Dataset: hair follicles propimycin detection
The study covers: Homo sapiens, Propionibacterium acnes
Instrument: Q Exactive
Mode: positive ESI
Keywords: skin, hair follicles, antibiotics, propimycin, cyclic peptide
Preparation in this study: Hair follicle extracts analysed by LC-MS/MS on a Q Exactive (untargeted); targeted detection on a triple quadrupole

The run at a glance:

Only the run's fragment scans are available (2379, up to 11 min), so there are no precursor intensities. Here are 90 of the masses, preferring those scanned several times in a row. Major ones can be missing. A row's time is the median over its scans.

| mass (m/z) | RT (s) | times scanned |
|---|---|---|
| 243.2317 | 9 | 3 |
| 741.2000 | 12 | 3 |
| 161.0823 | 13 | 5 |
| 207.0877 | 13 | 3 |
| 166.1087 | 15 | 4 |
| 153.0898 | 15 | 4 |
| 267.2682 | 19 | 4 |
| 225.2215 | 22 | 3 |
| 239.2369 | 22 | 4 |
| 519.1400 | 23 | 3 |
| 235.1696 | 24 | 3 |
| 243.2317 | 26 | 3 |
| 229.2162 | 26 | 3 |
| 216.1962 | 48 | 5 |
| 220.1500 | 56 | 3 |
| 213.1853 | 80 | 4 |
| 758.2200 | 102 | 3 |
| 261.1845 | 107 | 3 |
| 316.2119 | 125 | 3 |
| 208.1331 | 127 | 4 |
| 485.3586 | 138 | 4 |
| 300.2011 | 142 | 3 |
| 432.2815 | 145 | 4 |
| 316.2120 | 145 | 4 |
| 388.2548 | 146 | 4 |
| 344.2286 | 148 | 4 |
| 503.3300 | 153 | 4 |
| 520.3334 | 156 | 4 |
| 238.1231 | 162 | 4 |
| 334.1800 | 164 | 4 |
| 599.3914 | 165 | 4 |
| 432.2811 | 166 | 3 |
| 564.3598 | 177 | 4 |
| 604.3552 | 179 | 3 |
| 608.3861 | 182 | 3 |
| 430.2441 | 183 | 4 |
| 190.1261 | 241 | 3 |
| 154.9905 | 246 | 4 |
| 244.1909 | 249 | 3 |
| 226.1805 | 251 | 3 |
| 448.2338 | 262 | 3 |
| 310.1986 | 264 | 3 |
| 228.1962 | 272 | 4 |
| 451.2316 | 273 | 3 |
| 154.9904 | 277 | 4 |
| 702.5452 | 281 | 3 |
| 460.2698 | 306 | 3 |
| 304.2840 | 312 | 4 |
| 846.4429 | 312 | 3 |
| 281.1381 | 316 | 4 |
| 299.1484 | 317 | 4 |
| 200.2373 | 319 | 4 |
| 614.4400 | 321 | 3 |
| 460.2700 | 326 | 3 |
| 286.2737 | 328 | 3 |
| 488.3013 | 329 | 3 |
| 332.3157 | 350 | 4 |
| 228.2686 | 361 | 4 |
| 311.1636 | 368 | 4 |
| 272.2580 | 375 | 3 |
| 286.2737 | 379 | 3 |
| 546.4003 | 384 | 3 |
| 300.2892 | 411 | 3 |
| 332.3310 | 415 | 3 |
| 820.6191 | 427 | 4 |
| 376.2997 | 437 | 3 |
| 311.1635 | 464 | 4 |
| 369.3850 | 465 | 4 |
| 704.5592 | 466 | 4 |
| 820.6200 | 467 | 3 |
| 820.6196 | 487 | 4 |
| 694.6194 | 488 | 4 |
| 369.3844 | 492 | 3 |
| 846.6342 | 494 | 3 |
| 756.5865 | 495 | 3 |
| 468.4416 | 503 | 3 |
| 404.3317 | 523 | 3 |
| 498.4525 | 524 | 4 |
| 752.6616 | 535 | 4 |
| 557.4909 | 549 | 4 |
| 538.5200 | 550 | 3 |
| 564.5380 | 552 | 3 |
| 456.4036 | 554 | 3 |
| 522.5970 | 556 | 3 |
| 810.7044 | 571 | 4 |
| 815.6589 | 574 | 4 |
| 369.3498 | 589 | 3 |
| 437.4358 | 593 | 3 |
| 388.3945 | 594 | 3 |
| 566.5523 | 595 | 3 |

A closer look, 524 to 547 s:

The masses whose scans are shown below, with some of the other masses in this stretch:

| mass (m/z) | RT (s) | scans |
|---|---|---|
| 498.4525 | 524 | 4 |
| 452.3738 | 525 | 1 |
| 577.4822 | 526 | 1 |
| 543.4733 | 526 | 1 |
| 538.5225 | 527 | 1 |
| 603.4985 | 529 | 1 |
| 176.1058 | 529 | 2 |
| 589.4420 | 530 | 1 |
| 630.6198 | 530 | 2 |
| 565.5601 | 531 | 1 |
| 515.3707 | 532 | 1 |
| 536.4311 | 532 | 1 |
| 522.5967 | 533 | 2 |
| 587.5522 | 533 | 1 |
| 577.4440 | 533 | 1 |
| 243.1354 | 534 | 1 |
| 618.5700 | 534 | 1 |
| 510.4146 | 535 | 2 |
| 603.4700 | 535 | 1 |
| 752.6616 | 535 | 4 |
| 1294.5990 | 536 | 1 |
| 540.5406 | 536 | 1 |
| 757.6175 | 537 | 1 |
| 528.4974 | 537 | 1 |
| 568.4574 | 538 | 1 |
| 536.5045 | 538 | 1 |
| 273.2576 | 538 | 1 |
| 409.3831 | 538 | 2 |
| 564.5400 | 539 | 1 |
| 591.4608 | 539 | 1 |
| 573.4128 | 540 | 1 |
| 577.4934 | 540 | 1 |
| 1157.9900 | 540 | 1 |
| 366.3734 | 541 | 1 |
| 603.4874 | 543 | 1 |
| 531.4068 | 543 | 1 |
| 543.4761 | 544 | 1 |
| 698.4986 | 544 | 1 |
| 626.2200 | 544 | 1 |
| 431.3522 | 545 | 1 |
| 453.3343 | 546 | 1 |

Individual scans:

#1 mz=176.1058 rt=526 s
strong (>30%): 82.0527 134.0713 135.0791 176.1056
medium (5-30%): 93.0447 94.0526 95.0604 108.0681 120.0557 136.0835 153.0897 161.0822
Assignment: Unassigned.

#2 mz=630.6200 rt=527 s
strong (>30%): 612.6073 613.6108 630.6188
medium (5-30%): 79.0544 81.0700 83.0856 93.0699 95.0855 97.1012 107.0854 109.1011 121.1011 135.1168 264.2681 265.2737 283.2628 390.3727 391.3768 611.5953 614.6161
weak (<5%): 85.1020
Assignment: Tentative composition C42H80NO2+.
Assigned peaks:
  630.6188 C42H80NO2+ (precursor)
  612.6073 C42H78NO+ loss of H2O
  390.3727 C26H48NO+
  283.2628 C18H35O2+
  264.2681 C18H34N+
  135.1168 C10H15+
  121.1011 C9H13+
  109.1011 C8H13+
  107.0854 C8H11+
  97.1012 C7H13+
  95.0855 C7H11+
  93.0699 C7H9+
  85.1020 C6H13+
  83.0856 C6H11+
  81.0700 C6H9+
  79.0544 C6H7+

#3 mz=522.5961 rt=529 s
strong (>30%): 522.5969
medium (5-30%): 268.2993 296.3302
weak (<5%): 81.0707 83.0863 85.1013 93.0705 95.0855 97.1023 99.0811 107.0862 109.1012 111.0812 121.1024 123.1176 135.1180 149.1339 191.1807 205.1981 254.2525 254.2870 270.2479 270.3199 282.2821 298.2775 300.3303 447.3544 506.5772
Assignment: Composition C36H76N+; not identified further.

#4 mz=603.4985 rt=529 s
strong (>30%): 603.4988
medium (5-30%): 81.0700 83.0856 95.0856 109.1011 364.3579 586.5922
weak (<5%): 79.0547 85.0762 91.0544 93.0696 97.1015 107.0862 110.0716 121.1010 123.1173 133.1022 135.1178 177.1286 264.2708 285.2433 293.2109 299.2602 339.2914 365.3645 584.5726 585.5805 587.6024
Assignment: Tentative composition C36H68NaO5+. Class: Glycerolipids. This scan alone may not settle the call.
Assigned peaks:
  603.4988 C36H68NaO5+ (precursor)
  339.2914 C21H39O3+
  299.2602 C18H35O3+
  293.2109 C18H29O3+
  285.2433 C17H33O3+
  177.1286 C12H17O+
  135.1178 C10H15+
  133.1022 C10H13+
  123.1173 C9H15+
  121.1010 C9H13+
  109.1011 C8H13+
  107.0862 C8H11+
  97.1015 C7H13+
  95.0856 C7H11+
  93.0696 C7H9+
  91.0544 C7H7+
  83.0856 C6H11+
  81.0700 C6H9+
  79.0547 C6H7+

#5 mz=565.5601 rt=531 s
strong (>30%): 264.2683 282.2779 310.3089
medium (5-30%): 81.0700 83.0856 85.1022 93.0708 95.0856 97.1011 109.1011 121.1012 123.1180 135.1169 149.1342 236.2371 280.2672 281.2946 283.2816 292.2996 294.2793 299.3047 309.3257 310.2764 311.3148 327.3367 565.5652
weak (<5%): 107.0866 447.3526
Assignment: Small ions: 135.1169 C10H15+, 121.1012 C9H13+, 109.1011 C8H13+, 97.1011 C7H13+, 95.0856 C7H11+, 93.0708 C7H9+, 85.1022 C6H13+, 83.0856 C6H11+, 81.0700 C6H9+.

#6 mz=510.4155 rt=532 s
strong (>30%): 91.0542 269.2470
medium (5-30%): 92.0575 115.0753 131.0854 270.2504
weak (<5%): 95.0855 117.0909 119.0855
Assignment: Tentatively 2-[2-(2-phenylmethoxypropoxy)propoxy]propyl tetradecanoate, CCCCCCCCCCCCCC(=O)OCC(C)OCC(C)OCC(C)OCc1ccccc1 or a related isomer (C30H52O5, [M+NH4]+). Class: Benzene and substituted derivatives.
Ranked candidates for C30H52O5 [M+NH4]+:
  2-[2-(2-phenylmethoxypropoxy)propoxy]propyl tetradecanoate, CCCCCCCCCCCCCC(=O)OCC(C)OCC(C)OCC(C)OCc1ccccc1 (0.39)
  CCCCCCCCCCCCCC(=O)OC(C)COC(C)COC(C)COCc1ccccc1 (0.28)
  none of these (0.33)
Assigned peaks:
  269.2470 C17H33O2+
  131.0854 C10H11+
  119.0855 C9H11+
  117.0909 C6H13O2+
  115.0753 C6H11O2+
  95.0855 C7H11+
  91.0542 C7H7+

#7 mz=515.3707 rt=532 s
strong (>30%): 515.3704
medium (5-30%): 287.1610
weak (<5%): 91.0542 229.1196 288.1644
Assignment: Comes out with scan 6, and the two masses fit one molecule, C30H52O5, as [M+NH4]+ there and [M+Na]+ here. The ion is then C30H52NaO5+.
Ranked candidates for C30H52O5 [M+Na]+:
  2-[2-(2-phenylmethoxypropoxy)propoxy]propyl tetradecanoate, CCCCCCCCCCCCCC(=O)OCC(C)OCC(C)OCC(C)OCc1ccccc1 (0.13)
  CCCCCCCCCCCCCC(=O)OC1CCC2(CO2)C(C2(C)OC2CC=C(C)C)C1OC (in silico) (0.12)
  none of these (0.75)
Assigned peaks:
  515.3704 C30H52NaO5+ (precursor)
  287.1610 C16H24NaO3+
  229.1196 C13H18NaO2+
  91.0542 C7H7+

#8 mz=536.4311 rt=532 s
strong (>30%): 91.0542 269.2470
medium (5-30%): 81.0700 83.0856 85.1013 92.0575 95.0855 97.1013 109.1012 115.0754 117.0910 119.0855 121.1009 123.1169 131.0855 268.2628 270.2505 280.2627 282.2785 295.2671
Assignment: Tentative formulas, best first: C32H58NO5+ 0.61. The first would be C32H54O5 as [M+NH4]+. Assuming C32H58NO5+: assigned product ions: 282.2785 C18H36NO+, 280.2627 C18H34NO+, 269.2470 C17H33O2+, 268.2628 C17H34NO+, 131.0855 C10H11+, 123.1169 C9H15+, 121.1009 C9H13+, 119.0855 C9H11+, 117.0910 C6H13O2+, 115.0754 C6H11O2+, 109.1012 C8H13+, 97.1013 C7H13+, 95.0855 C7H11+, 91.0542 C7H7+, 85.1013 C6H13+, 83.0856 C6H11+, 81.0700 C6H9+.

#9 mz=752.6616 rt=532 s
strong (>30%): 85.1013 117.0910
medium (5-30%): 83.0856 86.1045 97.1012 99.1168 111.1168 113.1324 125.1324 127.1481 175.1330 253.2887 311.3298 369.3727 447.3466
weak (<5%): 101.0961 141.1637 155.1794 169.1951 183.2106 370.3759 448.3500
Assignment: Ion C42H90NO9+, likely [M+NH4]+ of C42H86O9; structure open. Class: Organooxygen compounds.
Ranked candidates for C42H86O9 [M+NH4]+:
  CCCCCCCCCCCCCCCCCCOCC(C)OCC(C)OCC(C)OCC(C)OCC(C)OCC(C)OCC(C)OCC(C)O (in silico) (0.20)
  none of these (0.80)
Assigned peaks:
  369.3727 C24H49O2+
  311.3298 C21H43O+
  253.2887 C18H37+
  183.2106 C13H27+
  175.1330 C9H19O3+
  169.1951 C12H25+
  155.1794 C11H23+
  141.1637 C10H21+
  127.1481 C9H19+
  125.1324 C9H17+
  117.0910 C6H13O2+
  113.1324 C8H17+
  111.1168 C8H15+
  101.0961 C6H13O+
  99.1168 C7H15+
  97.1012 C7H13+
  85.1013 C6H13+
  83.0856 C6H11+

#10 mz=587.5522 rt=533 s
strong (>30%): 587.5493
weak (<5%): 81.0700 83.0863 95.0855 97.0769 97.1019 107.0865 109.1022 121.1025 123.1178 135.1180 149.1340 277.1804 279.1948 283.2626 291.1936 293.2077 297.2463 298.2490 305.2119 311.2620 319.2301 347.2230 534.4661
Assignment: Tentative composition C36H72N2NaO2+. Another ion of the same compound would help confirm this.

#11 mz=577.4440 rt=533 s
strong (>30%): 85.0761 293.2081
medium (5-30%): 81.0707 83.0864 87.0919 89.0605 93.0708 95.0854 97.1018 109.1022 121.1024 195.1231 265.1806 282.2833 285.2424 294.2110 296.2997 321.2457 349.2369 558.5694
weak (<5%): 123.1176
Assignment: Tentative composition C33H62NaO6+. Another ion of the same compound would help confirm this.

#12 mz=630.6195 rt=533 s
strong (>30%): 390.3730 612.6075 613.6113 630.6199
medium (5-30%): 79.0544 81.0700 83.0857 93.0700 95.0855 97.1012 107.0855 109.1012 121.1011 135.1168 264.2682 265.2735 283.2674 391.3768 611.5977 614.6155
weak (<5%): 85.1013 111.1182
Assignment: Tentative composition C42H80NO2+.
Assigned peaks:
  630.6199 C42H80NO2+ (precursor)
  612.6075 C42H78NO+ loss of H2O
  390.3730 C26H48NO+
  264.2682 C18H34N+
  135.1168 C10H15+
  121.1011 C9H13+
  109.1012 C8H13+
  107.0855 C8H11+
  97.1012 C7H13+
  95.0855 C7H11+
  93.0700 C7H9+
  85.1013 C6H13+
  83.0857 C6H11+
  81.0700 C6H9+
  79.0544 C6H7+

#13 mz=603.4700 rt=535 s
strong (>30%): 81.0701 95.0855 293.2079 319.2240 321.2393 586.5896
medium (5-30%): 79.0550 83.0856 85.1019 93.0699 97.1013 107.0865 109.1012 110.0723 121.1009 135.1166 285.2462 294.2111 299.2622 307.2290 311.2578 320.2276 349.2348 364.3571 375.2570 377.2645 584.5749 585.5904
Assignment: Small ions: 135.1166 C10H15+, 121.1009 C9H13+, 109.1012 C8H13+, 107.0865 C8H11+, 97.1013 C7H13+, 95.0855 C7H11+, 93.0699 C7H9+, 85.1019 C6H13+, 83.0856 C6H11+, 81.0701 C6H9+, 79.0550 C6H7+.

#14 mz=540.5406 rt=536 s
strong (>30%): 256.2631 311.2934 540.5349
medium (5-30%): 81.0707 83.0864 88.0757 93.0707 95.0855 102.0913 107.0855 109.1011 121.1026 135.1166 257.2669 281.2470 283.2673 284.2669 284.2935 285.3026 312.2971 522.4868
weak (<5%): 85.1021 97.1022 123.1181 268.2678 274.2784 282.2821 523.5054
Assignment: Small ions: 135.1166 C10H15+, 109.1011 C8H13+, 107.0855 C8H11+, 97.1022 C7H13+, 95.0855 C7H11+, 93.0707 C7H9+, 88.0757 C4H10NO+, 85.1021 C6H13+, 83.0864 C6H11+, 81.0707 C6H9+.

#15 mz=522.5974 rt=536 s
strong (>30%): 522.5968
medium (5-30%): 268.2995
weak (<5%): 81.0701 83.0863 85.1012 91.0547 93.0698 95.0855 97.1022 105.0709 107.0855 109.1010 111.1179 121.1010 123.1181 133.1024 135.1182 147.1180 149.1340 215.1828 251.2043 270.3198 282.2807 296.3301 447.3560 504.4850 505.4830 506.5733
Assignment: Tentative composition C36H76N+.

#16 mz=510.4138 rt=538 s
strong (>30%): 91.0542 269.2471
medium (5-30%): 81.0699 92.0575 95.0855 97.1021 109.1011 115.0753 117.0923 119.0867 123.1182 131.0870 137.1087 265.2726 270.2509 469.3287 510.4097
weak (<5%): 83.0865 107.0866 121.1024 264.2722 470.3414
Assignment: Tentatively 2-[2-(2-phenylmethoxypropoxy)propoxy]propyl tetradecanoate, CCCCCCCCCCCCCC(=O)OCC(C)OCC(C)OCC(C)OCc1ccccc1 or a related isomer (C30H52O5, [M+NH4]+). Class: Benzene and substituted derivatives.
Ranked candidates for C30H52O5 [M+NH4]+:
  2-[2-(2-phenylmethoxypropoxy)propoxy]propyl tetradecanoate, CCCCCCCCCCCCCC(=O)OCC(C)OCC(C)OCC(C)OCc1ccccc1 (0.39)
  CCCCCCCCCCCCCC(=O)OC(C)COC(C)COC(C)COCc1ccccc1 (0.28)
  none of these (0.33)
Assigned peaks:
  510.4097 C30H56NO5+ (precursor)
  269.2471 C17H33O2+
  115.0753 C6H11O2+
  109.1011 C8H13+
  107.0866 C8H11+
  97.1021 C7H13+
  95.0855 C7H11+
  91.0542 C7H7+
  83.0865 C6H11+
  81.0699 C6H9+

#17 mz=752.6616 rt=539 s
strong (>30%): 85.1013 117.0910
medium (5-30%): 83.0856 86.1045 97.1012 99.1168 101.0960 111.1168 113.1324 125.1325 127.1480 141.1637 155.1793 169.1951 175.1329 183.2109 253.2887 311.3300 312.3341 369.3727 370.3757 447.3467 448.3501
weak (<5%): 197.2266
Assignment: Ion C42H90NO9+, likely [M+NH4]+ of C42H86O9; structure open. Class: Organooxygen compounds.
Ranked candidates for C42H86O9 [M+NH4]+:
  CCCCCCCCCCCCCCCCCCOCC(C)OCC(C)OCC(C)OCC(C)OCC(C)OCC(C)OCC(C)OCC(C)O (in silico) (0.20)
  none of these (0.80)
Assigned peaks:
  369.3727 C24H49O2+
  311.3300 C21H43O+
  253.2887 C18H37+
  197.2266 C14H29+
  183.2109 C13H27+
  175.1329 C9H19O3+
  169.1951 C12H25+
  155.1793 C11H23+
  141.1637 C10H21+
  127.1480 C9H19+
  125.1325 C9H17+
  117.0910 C6H13O2+
  113.1324 C8H17+
  111.1168 C8H15+
  101.0960 C6H13O+
  99.1168 C7H15+
  97.1012 C7H13+
  85.1013 C6H13+
  83.0856 C6H11+

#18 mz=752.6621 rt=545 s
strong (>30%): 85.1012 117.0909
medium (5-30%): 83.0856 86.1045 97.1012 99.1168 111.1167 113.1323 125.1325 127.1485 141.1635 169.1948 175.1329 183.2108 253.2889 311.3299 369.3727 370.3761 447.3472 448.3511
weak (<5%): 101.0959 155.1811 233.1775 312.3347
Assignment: Ion C42H90NO9+, likely [M+NH4]+ of C42H86O9; structure open. Class: Organooxygen compounds.
Ranked candidates for C42H86O9 [M+NH4]+:
  CCCCCCCCCCCCCCCCCCOCC(C)OCC(C)OCC(C)OCC(C)OCC(C)OCC(C)OCC(C)OCC(C)O (in silico) (0.20)
  none of these (0.80)
Assigned peaks:
  369.3727 C24H49O2+
  311.3299 C21H43O+
  253.2889 C18H37+
  183.2108 C13H27+
  175.1329 C9H19O3+
  169.1948 C12H25+
  141.1635 C10H21+
  127.1485 C9H19+
  125.1325 C9H17+
  117.0909 C6H13O2+
  113.1323 C8H17+
  111.1167 C8H15+
  101.0959 C6H13O+
  99.1168 C7H15+
  97.1012 C7H13+
  85.1012 C6H13+
  83.0856 C6H11+

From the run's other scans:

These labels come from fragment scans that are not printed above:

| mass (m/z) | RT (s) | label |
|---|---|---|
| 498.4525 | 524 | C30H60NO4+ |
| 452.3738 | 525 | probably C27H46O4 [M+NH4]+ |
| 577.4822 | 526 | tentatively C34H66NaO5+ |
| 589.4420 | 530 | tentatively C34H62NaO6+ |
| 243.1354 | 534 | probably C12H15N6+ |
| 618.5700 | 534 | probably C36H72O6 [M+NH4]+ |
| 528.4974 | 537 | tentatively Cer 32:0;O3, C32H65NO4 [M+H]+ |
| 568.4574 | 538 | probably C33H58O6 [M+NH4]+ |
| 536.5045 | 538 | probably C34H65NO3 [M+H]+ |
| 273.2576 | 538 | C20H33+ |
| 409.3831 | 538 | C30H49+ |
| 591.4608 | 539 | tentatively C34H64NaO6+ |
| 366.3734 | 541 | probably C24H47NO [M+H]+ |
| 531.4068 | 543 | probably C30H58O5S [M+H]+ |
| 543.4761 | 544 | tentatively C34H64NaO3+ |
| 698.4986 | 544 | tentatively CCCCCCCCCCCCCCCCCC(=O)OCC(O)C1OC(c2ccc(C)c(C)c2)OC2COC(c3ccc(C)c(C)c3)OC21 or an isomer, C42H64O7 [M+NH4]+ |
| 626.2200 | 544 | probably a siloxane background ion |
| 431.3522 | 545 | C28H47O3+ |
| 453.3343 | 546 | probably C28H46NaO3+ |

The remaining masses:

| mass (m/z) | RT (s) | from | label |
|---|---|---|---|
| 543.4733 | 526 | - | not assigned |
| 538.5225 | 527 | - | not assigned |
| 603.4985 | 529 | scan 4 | tentatively C36H68NaO5+ |
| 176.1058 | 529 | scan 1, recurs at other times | not assigned (perhaps background, or a peak's tail) |
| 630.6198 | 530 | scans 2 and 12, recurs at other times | tentatively C42H80NO2+ (perhaps background, or a peak's tail) |
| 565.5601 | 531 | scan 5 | not assigned |
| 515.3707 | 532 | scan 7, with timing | probably [M+Na]+ of the molecule that gives 510.4146 (C30H52O5) |
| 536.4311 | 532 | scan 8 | not assigned |
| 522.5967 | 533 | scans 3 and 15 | probably C36H76N+ |
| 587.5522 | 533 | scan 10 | tentatively C36H72N2NaO2+ |
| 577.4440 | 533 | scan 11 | tentatively C33H62NaO6+ |
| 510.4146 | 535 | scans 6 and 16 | tentatively 2-[2-(2-phenylmethoxypropoxy)propoxy]propyl tetradecanoate or an isomer, C30H52O5 [M+NH4]+ |
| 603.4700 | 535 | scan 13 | not assigned |
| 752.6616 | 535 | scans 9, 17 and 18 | probably C42H86O9 [M+NH4]+ |
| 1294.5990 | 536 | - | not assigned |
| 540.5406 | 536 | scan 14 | not assigned |
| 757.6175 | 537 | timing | probably [M+Na]+ of the molecule that gives 752.6616 (C42H86O9) |
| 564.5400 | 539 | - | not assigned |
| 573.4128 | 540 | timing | probably [M+Na]+ of the molecule that gives 568.4574 (C33H58O6) |
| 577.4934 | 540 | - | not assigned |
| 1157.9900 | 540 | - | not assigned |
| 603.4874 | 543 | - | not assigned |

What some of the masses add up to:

- At 535 s, 2 masses probably come from one molecule, tentatively 2-[2-(2-phenylmethoxypropoxy)propoxy]propyl tetradecanoate or an isomer (C30H52O5): 510.4146 [M+NH4]+ and 515.3707 [M+Na]+.
- At 535 s, 2 masses probably come from one molecule, C42H86O9: 752.6616 [M+NH4]+ and 757.6175 [M+Na]+.
- At 538 s, 2 masses probably come from one molecule, C33H58O6: 568.4574 [M+NH4]+ and 573.4128 [M+Na]+.